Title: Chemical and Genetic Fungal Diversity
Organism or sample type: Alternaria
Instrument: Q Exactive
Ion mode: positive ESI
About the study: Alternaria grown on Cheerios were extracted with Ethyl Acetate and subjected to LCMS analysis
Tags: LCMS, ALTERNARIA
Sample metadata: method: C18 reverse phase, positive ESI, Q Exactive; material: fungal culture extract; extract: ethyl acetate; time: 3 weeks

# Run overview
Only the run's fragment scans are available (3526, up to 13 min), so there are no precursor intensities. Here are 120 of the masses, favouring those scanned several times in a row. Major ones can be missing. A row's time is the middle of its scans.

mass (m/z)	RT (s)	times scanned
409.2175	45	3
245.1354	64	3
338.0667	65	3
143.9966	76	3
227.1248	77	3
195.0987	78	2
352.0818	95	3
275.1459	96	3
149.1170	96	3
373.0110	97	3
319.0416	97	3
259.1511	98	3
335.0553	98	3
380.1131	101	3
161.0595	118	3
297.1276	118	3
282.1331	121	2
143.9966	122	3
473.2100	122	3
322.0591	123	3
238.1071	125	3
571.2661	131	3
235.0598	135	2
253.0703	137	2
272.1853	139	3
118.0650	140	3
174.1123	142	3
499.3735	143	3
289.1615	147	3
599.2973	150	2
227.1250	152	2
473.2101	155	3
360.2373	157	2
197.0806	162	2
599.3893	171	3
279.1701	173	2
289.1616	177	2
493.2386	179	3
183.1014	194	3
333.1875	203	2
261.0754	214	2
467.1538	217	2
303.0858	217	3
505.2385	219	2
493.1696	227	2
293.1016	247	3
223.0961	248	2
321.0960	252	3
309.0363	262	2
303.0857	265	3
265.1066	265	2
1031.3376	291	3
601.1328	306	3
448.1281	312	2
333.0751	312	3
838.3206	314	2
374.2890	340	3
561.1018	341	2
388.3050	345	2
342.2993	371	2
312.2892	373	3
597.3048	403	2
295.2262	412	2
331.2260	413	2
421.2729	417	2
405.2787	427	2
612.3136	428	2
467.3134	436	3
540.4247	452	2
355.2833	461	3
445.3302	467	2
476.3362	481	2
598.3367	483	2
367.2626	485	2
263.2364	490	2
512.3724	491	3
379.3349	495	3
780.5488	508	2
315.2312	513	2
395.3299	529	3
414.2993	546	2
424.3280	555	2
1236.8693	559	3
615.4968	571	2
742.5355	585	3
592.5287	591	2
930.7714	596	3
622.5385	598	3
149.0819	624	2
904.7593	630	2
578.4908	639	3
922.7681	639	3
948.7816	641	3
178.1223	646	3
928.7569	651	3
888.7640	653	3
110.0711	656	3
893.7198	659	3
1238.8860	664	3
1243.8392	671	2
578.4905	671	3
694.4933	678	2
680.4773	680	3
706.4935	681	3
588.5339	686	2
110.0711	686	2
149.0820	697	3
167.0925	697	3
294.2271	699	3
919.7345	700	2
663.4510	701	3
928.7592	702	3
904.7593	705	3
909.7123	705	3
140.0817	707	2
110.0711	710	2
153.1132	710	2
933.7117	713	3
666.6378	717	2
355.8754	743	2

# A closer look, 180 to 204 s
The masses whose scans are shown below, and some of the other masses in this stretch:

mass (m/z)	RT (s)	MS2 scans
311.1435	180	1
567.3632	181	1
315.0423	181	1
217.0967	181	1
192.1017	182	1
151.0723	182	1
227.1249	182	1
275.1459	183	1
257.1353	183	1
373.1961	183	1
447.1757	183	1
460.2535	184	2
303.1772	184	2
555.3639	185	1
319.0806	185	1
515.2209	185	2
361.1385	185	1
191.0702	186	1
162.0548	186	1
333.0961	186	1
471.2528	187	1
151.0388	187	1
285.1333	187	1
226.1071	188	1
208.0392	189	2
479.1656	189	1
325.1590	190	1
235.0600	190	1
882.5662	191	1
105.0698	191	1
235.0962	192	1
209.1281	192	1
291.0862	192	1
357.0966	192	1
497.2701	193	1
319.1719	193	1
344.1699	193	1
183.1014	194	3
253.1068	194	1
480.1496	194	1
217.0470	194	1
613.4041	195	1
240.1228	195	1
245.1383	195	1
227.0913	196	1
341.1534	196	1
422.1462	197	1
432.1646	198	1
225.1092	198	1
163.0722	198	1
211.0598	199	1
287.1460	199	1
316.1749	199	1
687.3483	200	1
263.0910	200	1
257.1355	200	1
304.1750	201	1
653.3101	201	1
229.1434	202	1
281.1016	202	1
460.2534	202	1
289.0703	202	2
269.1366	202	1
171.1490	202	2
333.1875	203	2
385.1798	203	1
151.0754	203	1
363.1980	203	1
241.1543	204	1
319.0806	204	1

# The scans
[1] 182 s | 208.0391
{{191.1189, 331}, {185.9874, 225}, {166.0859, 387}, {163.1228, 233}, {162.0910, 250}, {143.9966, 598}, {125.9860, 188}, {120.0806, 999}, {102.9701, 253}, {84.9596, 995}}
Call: No confident match or formula.

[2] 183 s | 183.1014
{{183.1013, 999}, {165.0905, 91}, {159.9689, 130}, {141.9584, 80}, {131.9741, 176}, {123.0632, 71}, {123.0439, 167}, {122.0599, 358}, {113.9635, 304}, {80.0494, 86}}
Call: Likely formula C10H14O3 ([M+H]+, ion C10H15O3+).

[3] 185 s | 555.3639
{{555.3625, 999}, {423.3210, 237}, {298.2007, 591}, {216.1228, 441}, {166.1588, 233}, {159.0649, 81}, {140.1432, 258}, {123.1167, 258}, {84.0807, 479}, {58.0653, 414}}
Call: Likely formula C29H50N2O8 ([M+H]+, ion C29H51N2O8+).
Peak formulas, by exact mass: 555.3625 C29H51N2O8+ precursor; 423.3210 C24H43N2O4+; 298.2007 C16H28NO4+; 216.1228 C10H18NO4+; 166.1588 C11H20N+; 159.0649 C7H11O4+; 140.1432 C9H18N+; 123.1167 C9H15+; 84.0807 C5H10N+; 58.0653 C3H8N+

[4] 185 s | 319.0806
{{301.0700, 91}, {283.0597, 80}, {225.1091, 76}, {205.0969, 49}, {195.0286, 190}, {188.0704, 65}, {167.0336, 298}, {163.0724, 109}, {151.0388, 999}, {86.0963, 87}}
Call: Likely formula C16H14O7 ([M+H]+, ion C16H15O7+).
Structure candidates for C16H14O7 [M+H]+, most likely first: Octoketide 4b, Cc1cc(O)cc2c1C(=O)CC(O)(Cc1cc(=O)cc(O)o1)O2, p=10%; something else, p=90%
Peak formulas, by exact mass: 301.0700 C16H13O6+ (loss of H2O); 283.0597 C16H11O5+ (loss of 2 H2O); 195.0286 C9H7O5+; 167.0336 C8H7O4+; 151.0388 C8H7O3+

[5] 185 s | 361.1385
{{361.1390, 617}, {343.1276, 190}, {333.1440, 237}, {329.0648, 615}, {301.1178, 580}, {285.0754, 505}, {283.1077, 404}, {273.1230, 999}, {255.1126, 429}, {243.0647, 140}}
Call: Likely formula C18H20N2O6 ([M+H]+, ion C18H21N2O6+).
Peak formulas, by exact mass: 361.1390 C18H21N2O6+ precursor; 343.1276 C18H19N2O5+ (loss of H2O); 333.1440 C17H21N2O5+ (loss of CO); 301.1178 C16H17N2O4+ (loss of C2H4O2); 285.0754 C16H13O5+ (loss of C2H8N2O); 283.1077 C16H15N2O3+ (loss of C2H6O3); 273.1230 C15H17N2O3+ (loss of C3H4O3); 255.1126 C15H15N2O2+; 243.0647 C14H11O4+

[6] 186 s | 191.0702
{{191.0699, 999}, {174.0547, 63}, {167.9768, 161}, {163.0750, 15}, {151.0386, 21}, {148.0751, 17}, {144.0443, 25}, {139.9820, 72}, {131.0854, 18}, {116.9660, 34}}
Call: Ion formula probably C11H11O3+. A better scan would help confirm this.

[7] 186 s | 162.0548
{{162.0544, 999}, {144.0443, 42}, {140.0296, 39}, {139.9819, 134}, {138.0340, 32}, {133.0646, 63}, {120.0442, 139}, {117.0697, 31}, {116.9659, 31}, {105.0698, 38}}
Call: Likely formula C9H7NO2 ([M+H]+, ion C9H8NO2+).

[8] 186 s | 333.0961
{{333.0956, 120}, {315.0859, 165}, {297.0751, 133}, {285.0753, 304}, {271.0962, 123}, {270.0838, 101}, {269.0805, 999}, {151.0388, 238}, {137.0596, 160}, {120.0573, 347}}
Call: Ion formula C17H17O7+; adduct and structure open.
Peak formulas, by exact mass: 333.0956 C17H17O7+ precursor; 315.0859 C17H15O6+ (loss of H2O); 297.0751 C17H13O5+ (loss of 2 H2O); 285.0753 C16H13O5+ (loss of CH4O2); 271.0962 C16H15O4+ (loss of CH2O3); 269.0805 C16H13O4+ (loss of CH2O2 + H2O); 151.0388 C8H7O3+; 137.0596 C8H9O2+; 120.0573 C8H8O+•

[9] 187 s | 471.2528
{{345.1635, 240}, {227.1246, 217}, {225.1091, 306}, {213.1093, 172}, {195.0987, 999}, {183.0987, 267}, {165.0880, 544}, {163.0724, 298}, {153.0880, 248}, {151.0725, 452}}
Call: Unassigned.

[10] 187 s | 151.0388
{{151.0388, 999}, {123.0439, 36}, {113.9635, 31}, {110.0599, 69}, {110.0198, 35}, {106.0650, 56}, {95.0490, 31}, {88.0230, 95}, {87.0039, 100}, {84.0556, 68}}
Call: Ion formula C8H7O3+; adduct and structure open. A better scan would help confirm this.

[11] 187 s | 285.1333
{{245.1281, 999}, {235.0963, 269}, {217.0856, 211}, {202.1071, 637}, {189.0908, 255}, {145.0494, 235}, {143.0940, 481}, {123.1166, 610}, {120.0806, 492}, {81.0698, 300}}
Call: Small ions: 145.0494 C6H9O4+, 123.1166 C9H15+, 120.0806 C8H10N+, 81.0698 C6H9+.

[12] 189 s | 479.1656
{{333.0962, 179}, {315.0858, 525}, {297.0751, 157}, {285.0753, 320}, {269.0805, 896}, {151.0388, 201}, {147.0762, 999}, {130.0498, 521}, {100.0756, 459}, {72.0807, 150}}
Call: Ion formula probably C22H27N2O10+.
Peak formulas, by exact mass: 333.0962 C17H17O7+; 315.0858 C17H15O6+; 297.0751 C17H13O5+; 285.0753 C16H13O5+; 269.0805 C16H13O4+; 151.0388 C8H7O3+; 147.0762 C5H11N2O3+; 130.0498 C5H8NO3+; 100.0756 C5H10NO+; 72.0807 C4H10N+

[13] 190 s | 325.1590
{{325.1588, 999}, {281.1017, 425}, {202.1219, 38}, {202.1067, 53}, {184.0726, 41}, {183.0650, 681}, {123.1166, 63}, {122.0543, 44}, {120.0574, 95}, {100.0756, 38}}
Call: Tentatively COCN(COC)c1nc(N)nc(N(COC)COC)n1 (C11H22N6O4, [M+Na]+). This ion alone may not settle the call.
Peak formulas, by exact mass: 325.1588 C11H22N6NaO4+ precursor; 100.0756 C5H10NO+

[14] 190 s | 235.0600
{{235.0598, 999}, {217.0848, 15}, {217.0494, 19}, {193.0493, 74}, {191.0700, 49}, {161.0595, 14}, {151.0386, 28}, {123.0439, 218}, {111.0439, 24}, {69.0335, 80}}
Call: Likely formula C12H10O5 ([M+H]+, ion C12H11O5+).
Peak formulas, by exact mass: 235.0598 C12H11O5+ precursor; 217.0494 C12H9O4+ (loss of H2O); 193.0493 C10H9O4+ (loss of C2H2O); 191.0700 C11H11O3+ (loss of CO2); 161.0595 C10H9O2+ (loss of C2H2O3); 151.0386 C8H7O3+ (loss of C4H4O2); 123.0439 C7H7O2+; 111.0439 C6H7O2+; 69.0335 C4H5O+

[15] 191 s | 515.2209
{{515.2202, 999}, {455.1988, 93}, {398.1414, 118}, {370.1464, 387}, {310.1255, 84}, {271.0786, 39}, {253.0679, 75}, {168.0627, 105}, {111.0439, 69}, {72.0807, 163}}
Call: Ion formula probably C21H36N2NaO11+.
Peak formulas, by exact mass: 515.2202 C21H36N2NaO11+ precursor; 455.1988 C19H32N2NaO9+ (loss of C2H4O2); 398.1414 C16H25NNaO9+; 370.1464 C15H25NNaO8+; 310.1255 C13H21NNaO6+; 271.0786 C10H16NaO7+; 253.0679 C10H14NaO6+; 168.0627 C6H11NNaO3+; 111.0439 C6H7O2+; 72.0807 C4H10N+

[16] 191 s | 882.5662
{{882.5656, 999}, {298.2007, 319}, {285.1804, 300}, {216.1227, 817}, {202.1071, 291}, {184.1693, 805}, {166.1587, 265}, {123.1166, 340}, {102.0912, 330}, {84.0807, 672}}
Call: Small ions: 166.1587 C11H20N+, 123.1166 C9H15+, 102.0912 C5H12NO+, 84.0807 C5H10N+.

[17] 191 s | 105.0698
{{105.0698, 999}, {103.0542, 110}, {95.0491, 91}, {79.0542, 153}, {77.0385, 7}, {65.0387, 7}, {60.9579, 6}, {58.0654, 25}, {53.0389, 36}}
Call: Ion formula C8H9+; adduct and structure open.

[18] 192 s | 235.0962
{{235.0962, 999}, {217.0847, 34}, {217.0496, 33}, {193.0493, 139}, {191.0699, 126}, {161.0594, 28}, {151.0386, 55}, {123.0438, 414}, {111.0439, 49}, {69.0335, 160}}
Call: Ion formula C13H15O4+; adduct and structure open.
Peak formulas, by exact mass: 235.0962 C13H15O4+ precursor; 217.0847 C13H13O3+ (loss of H2O); 193.0493 C10H9O4+ (loss of C3H6); 191.0699 C11H11O3+ (loss of C2H4O); 161.0594 C10H9O2+ (loss of C3H6O2); 151.0386 C8H7O3+ (loss of C5H8O); 123.0438 C7H7O2+; 111.0439 C6H7O2+; 69.0335 C4H5O+

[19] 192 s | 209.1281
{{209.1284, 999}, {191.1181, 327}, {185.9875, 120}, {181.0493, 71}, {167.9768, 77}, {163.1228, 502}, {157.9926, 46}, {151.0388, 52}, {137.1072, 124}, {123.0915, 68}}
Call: Ion formula C11H17N2O2+; adduct and structure open. A better scan would help confirm this.
Peak formulas, by exact mass: 209.1284 C11H17N2O2+ precursor; 191.1181 C11H15N2O+ (loss of H2O); 163.1228 C10H15N2+ (loss of CH2O2); 137.1072 C8H13N2+ (loss of C3H4O2); 123.0915 C7H11N2+ (loss of C4H6O2)

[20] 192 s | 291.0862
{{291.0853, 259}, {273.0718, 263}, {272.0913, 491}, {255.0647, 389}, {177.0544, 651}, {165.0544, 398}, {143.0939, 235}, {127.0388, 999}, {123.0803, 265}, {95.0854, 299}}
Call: Likely formula C15H14O6 ([M+H]+, ion C15H15O6+).
Peak formulas, by exact mass: 291.0853 C15H15O6+ precursor; 255.0647 C15H11O4+ (loss of 2 H2O); 177.0544 C10H9O3+; 165.0544 C9H9O3+; 127.0388 C6H7O3+; 123.0803 C8H11O+; 95.0854 C7H11+

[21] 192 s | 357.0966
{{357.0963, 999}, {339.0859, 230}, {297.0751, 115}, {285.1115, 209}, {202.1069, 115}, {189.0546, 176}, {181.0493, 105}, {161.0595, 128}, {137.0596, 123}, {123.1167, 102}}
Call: Ranked ion formulas (unconfirmed): C17H19ClN2NaO3+ 0.10. Precursor loses H2O to 339.0859, C2H4O2 to 297.0751. Small ions: 123.1167 C9H15+.

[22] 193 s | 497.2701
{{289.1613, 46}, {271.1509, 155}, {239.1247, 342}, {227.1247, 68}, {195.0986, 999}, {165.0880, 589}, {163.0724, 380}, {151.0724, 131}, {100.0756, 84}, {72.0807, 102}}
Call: Small ions: 100.0756 C5H10NO+, 72.0807 C4H10N+.

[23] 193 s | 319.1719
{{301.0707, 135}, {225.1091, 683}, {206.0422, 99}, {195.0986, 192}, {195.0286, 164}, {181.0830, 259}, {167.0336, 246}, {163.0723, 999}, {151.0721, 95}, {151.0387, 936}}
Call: Ion formula probably C13H28NaO7+. This ion alone may not settle the call.

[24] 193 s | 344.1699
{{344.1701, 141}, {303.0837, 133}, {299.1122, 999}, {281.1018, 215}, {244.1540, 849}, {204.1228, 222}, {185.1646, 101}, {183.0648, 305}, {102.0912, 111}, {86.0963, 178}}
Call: Ion formula probably C16H26NO7+. This ion alone may not settle the call.
Peak formulas, by exact mass: 344.1701 C16H26NO7+ precursor; 299.1122 C14H19O7+ (loss of C2H7N); 281.1018 C14H17O6+; 244.1540 C12H22NO4+; 204.1228 C9H18NO4+; 183.0648 C9H11O4+; 102.0912 C5H12NO+; 86.0963 C5H12N+

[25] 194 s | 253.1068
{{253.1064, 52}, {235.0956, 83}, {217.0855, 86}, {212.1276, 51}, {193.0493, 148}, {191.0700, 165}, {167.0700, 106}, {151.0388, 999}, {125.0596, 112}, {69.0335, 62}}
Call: Likely formula C13H16O5 ([M+H]+, ion C13H17O5+). Class: Organooxygen compounds.
Peak formulas, by exact mass: 253.1064 C13H17O5+ precursor; 235.0956 C13H15O4+ (loss of H2O); 217.0855 C13H13O3+ (loss of 2 H2O); 193.0493 C10H9O4+ (loss of C3H8O); 191.0700 C11H11O3+ (loss of C2H6O2); 167.0700 C9H11O3+ (loss of C4H6O2); 151.0388 C8H7O3+; 125.0596 C7H9O2+; 69.0335 C4H5O+

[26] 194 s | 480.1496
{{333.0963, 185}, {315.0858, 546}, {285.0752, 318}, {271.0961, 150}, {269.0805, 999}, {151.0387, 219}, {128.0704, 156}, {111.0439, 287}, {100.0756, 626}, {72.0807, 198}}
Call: Ion formula probably C22H26NO11+.
Peak formulas, by exact mass: 333.0963 C17H17O7+; 315.0858 C17H15O6+; 285.0752 C16H13O5+; 271.0961 C16H15O4+; 269.0805 C16H13O4+; 151.0387 C8H7O3+; 111.0439 C6H7O2+

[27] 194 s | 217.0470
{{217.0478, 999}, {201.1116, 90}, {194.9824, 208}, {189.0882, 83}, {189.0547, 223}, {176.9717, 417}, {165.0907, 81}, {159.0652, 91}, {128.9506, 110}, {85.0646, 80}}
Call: Ion formula C10H10NaO4+; adduct and structure open. This ion alone may not settle the call.

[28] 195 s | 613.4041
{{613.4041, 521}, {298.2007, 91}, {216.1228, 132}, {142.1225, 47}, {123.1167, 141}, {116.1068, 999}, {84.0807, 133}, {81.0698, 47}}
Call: Ion formula probably C32H57N2O9+.
Peak formulas, by exact mass: 613.4041 C32H57N2O9+ precursor; 298.2007 C16H28NO4+; 216.1228 C10H18NO4+; 142.1225 C8H16NO+; 123.1167 C9H15+; 116.1068 C6H14NO+; 84.0807 C5H10N+; 81.0698 C6H9+

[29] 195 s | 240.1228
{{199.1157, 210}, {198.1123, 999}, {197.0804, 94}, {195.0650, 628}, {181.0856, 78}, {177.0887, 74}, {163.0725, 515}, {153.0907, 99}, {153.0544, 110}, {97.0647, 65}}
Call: Ion formula probably C12H18NO4+.
Peak formulas, by exact mass: 198.1123 C10H16NO3+ (loss of C2H2O); 197.0804 C10H13O4+ (loss of C2H5N); 195.0650 C10H11O4+ (loss of C2H7N); 181.0856 C10H13O3+ (loss of C2H5NO); 153.0907 C9H13O2+ (loss of C3H5NO2); 153.0544 C8H9O3+ (loss of C4H9NO); 97.0647 C6H9O+

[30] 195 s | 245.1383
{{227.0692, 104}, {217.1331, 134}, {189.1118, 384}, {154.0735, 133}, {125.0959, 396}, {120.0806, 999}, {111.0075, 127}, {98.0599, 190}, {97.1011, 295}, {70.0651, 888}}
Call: Small ions: 125.0959 C8H13O+, 120.0806 C8H10N+, 98.0599 C5H8NO+, 97.1011 C7H13+, 70.0651 C4H8N+.

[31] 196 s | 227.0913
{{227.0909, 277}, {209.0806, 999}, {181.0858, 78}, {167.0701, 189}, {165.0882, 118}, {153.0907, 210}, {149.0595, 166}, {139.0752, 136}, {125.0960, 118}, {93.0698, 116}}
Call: Likely formula C11H14O5 ([M+H]+, ion C11H15O5+). Class: Pyrans.
Peak formulas, by exact mass: 227.0909 C11H15O5+ precursor; 209.0806 C11H13O4+ (loss of H2O); 181.0858 C10H13O3+ (loss of CH2O2); 167.0701 C9H11O3+ (loss of C2H4O2); 153.0907 C9H13O2+ (loss of C2H2O3); 149.0595 C9H9O2+ (loss of C2H6O3); 139.0752 C8H11O2+ (loss of C3H4O3); 125.0960 C8H13O+; 93.0698 C7H9+

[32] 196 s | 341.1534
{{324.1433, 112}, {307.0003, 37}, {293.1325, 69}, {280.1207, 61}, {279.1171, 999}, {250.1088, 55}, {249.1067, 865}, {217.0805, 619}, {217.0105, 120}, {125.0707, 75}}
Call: Likely formula C11H22N6O5 ([M+Na]+, ion C11H22N6NaO5+).
Structure candidates for C11H22N6O5 [M+Na]+, most likely first: COCNc1nc(N(CO)COC)nc(N(CO)COC)n1, p=20%; COCN(CO)c1nc(NCO)nc(N(COC)COC)n1, p=17%; something else, p=63%
Peak formulas, by exact mass: 293.1325 C10H18N6NaO3+ (loss of CH4O2); 279.1171 C9H16N6NaO3+ (loss of C2H6O2); 249.1067 C8H14N6NaO2+ (loss of C3H8O3); 217.0805 C6H11N5O4+•; 125.0707 C6H9N2O+

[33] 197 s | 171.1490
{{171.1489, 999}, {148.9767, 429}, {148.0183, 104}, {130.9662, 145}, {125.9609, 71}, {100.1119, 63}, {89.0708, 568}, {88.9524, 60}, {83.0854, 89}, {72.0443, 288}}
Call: Ion formula C9H19N2O+; adduct and structure open.
Structure candidates for C9H18N2O [M+H]+, most likely first: 3-Cyclohexyl-1,1-dimethylurea, CN(C)C(=O)NC1CCCCC1, p=18%; something else, p=82%
Peak formulas, by exact mass: 171.1489 C9H19N2O+ precursor; 100.1119 C6H14N+ (loss of C3H5NO); 89.0708 C3H9N2O+ (loss of C6H10); 83.0854 C6H11+ (loss of C3H8N2O); 72.0443 C3H6NO+ (loss of C6H13N)

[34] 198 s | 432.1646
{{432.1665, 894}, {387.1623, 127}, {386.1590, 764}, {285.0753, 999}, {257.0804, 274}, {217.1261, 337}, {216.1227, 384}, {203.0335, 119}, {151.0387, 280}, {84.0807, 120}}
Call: Ion formula probably C22H26NO8+.
Peak formulas, by exact mass: 432.1665 C22H26NO8+ precursor; 386.1590 C21H24NO6+ (loss of CH2O2); 285.0753 C16H13O5+; 257.0804 C15H13O4+; 216.1227 C10H18NO4+; 203.0335 C11H7O4+; 151.0387 C8H7O3+; 84.0807 C5H10N+

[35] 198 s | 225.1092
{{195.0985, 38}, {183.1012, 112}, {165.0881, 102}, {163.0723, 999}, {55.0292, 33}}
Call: Ranked ion formulas (unconfirmed): C10H18NaO4+ 0.16. Precursor loses C2H4O2 to 165.0881.

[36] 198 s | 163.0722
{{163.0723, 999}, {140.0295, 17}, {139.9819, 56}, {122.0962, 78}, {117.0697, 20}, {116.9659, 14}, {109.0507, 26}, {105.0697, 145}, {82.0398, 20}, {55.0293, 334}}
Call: Small ions: 109.0507 C4H5N4+, 82.0398 C3H4N3+, 55.0293 C2H3N2+.

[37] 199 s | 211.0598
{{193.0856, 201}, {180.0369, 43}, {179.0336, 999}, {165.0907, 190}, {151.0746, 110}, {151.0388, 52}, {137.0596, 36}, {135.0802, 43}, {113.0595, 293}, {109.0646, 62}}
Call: Likely formula C10H10O5 ([M+H]+, ion C10H11O5+).
Peak formulas, by exact mass: 179.0336 C9H7O4+ (loss of CH4O); 151.0388 C8H7O3+ (loss of C2H4O2); 113.0595 C6H9O2+ (loss of C4H2O3); 109.0646 C7H9O+

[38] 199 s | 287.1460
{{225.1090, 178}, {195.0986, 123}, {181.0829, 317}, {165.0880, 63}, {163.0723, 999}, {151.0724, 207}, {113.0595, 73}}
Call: Unknown.

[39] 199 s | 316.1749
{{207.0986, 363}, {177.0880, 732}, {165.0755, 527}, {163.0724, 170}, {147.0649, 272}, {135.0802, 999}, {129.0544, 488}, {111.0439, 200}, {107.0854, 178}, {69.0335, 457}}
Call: Likely formula C15H22O6 ([M+NH4]+, ion C15H26NO6+).
Peak formulas, by exact mass: 165.0755 C6H13O5+; 147.0649 C6H11O4+; 135.0802 C9H11O+; 129.0544 C6H9O3+; 111.0439 C6H7O2+; 107.0854 C8H11+; 69.0335 C4H5O+

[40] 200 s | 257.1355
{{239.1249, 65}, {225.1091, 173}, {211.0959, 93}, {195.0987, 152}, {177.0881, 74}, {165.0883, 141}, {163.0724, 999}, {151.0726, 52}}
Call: Precursor loses CH4O to 225.1091.

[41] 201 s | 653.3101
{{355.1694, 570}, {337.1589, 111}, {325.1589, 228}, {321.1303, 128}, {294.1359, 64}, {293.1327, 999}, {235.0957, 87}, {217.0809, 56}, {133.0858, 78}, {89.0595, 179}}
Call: Small ions: 133.0858 C6H13O3+, 89.0595 C4H9O2+.

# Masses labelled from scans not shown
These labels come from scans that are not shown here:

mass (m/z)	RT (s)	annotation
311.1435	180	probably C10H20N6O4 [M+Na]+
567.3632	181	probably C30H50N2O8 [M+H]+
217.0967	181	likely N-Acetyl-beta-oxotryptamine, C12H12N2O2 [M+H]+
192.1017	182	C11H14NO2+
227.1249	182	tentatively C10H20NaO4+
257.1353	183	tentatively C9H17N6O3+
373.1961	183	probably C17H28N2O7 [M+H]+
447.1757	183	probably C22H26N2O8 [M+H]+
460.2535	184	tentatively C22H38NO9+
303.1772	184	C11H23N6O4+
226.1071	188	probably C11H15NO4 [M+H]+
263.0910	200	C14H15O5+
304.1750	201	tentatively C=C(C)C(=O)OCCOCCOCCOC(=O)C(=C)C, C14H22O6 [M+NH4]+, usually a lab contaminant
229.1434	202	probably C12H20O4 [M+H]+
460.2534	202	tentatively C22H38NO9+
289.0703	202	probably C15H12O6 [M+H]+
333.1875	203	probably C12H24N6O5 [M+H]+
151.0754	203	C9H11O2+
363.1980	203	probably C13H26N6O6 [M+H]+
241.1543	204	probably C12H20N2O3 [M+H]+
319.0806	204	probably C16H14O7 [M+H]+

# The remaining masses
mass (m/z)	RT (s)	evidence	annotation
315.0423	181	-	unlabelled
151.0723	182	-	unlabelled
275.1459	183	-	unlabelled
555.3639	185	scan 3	probably C29H50N2O8 [M+H]+
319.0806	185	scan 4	probably C16H14O7 [M+H]+
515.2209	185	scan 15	tentatively C21H36N2NaO11+
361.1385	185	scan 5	probably C18H20N2O6 [M+H]+
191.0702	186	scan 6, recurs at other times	tentatively C11H11O3+ (perhaps background, or a peak's tail)
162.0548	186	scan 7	probably C9H7NO2 [M+H]+
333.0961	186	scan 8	C17H17O7+
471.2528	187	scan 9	unlabelled
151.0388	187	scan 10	probably C8H7O3+
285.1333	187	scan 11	unlabelled
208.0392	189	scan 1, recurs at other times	unlabelled (perhaps background, or a peak's tail)
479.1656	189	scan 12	tentatively C22H27N2O10+
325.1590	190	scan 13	tentatively COCN(COC)c1nc(N)nc(N(COC)COC)n1, C11H22N6O4 [M+Na]+, usually a lab contaminant
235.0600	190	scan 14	probably C12H10O5 [M+H]+
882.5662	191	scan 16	unlabelled
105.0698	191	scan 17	probably C8H9+
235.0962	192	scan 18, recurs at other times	C13H15O4+ (perhaps background, or a peak's tail)
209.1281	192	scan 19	probably C11H17N2O2+
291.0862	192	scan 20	probably C15H14O6 [M+H]+
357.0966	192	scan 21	unlabelled
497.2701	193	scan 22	unlabelled
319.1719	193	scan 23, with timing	tentatively C13H28NaO7+, though it may just be [M+H]+ of the molecule that gives 341.1534 (C11H22N6O5)
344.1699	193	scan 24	tentatively C16H26NO7+
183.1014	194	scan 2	probably C10H14O3 [M+H]+
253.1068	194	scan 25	probably C13H16O5 [M+H]+
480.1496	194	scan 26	tentatively C22H26NO11+
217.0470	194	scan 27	probably C10H10NaO4+
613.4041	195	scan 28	tentatively C32H57N2O9+
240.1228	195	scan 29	tentatively C12H18NO4+
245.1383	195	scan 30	unlabelled
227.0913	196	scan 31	probably C11H14O5 [M+H]+
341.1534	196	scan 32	probably C11H22N6O5 [M+Na]+
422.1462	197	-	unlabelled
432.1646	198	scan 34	tentatively C22H26NO8+
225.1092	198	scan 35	unlabelled
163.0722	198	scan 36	unlabelled
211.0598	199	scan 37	probably C10H10O5 [M+H]+
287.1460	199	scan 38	unlabelled
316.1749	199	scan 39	probably C15H22O6 [M+NH4]+
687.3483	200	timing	probably [2M+Na]+ of the molecule that gives 333.1875 (C12H24N6O5)
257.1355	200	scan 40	unlabelled
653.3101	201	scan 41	unlabelled
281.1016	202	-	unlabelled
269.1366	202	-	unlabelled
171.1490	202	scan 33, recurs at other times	C9H19N2O+ (perhaps background, or a peak's tail)
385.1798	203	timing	probably [M+Na]+ of the molecule that gives 363.1980 (C13H26N6O6)

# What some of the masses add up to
- At 203 s, 2 masses probably come from one molecule, C12H24N6O5: 333.1875 [M+H]+ and 687.3483 [2M+Na]+.
- At 203 s, 2 masses probably come from one molecule, C13H26N6O6: 363.1980 [M+H]+ and 385.1798 [M+Na]+.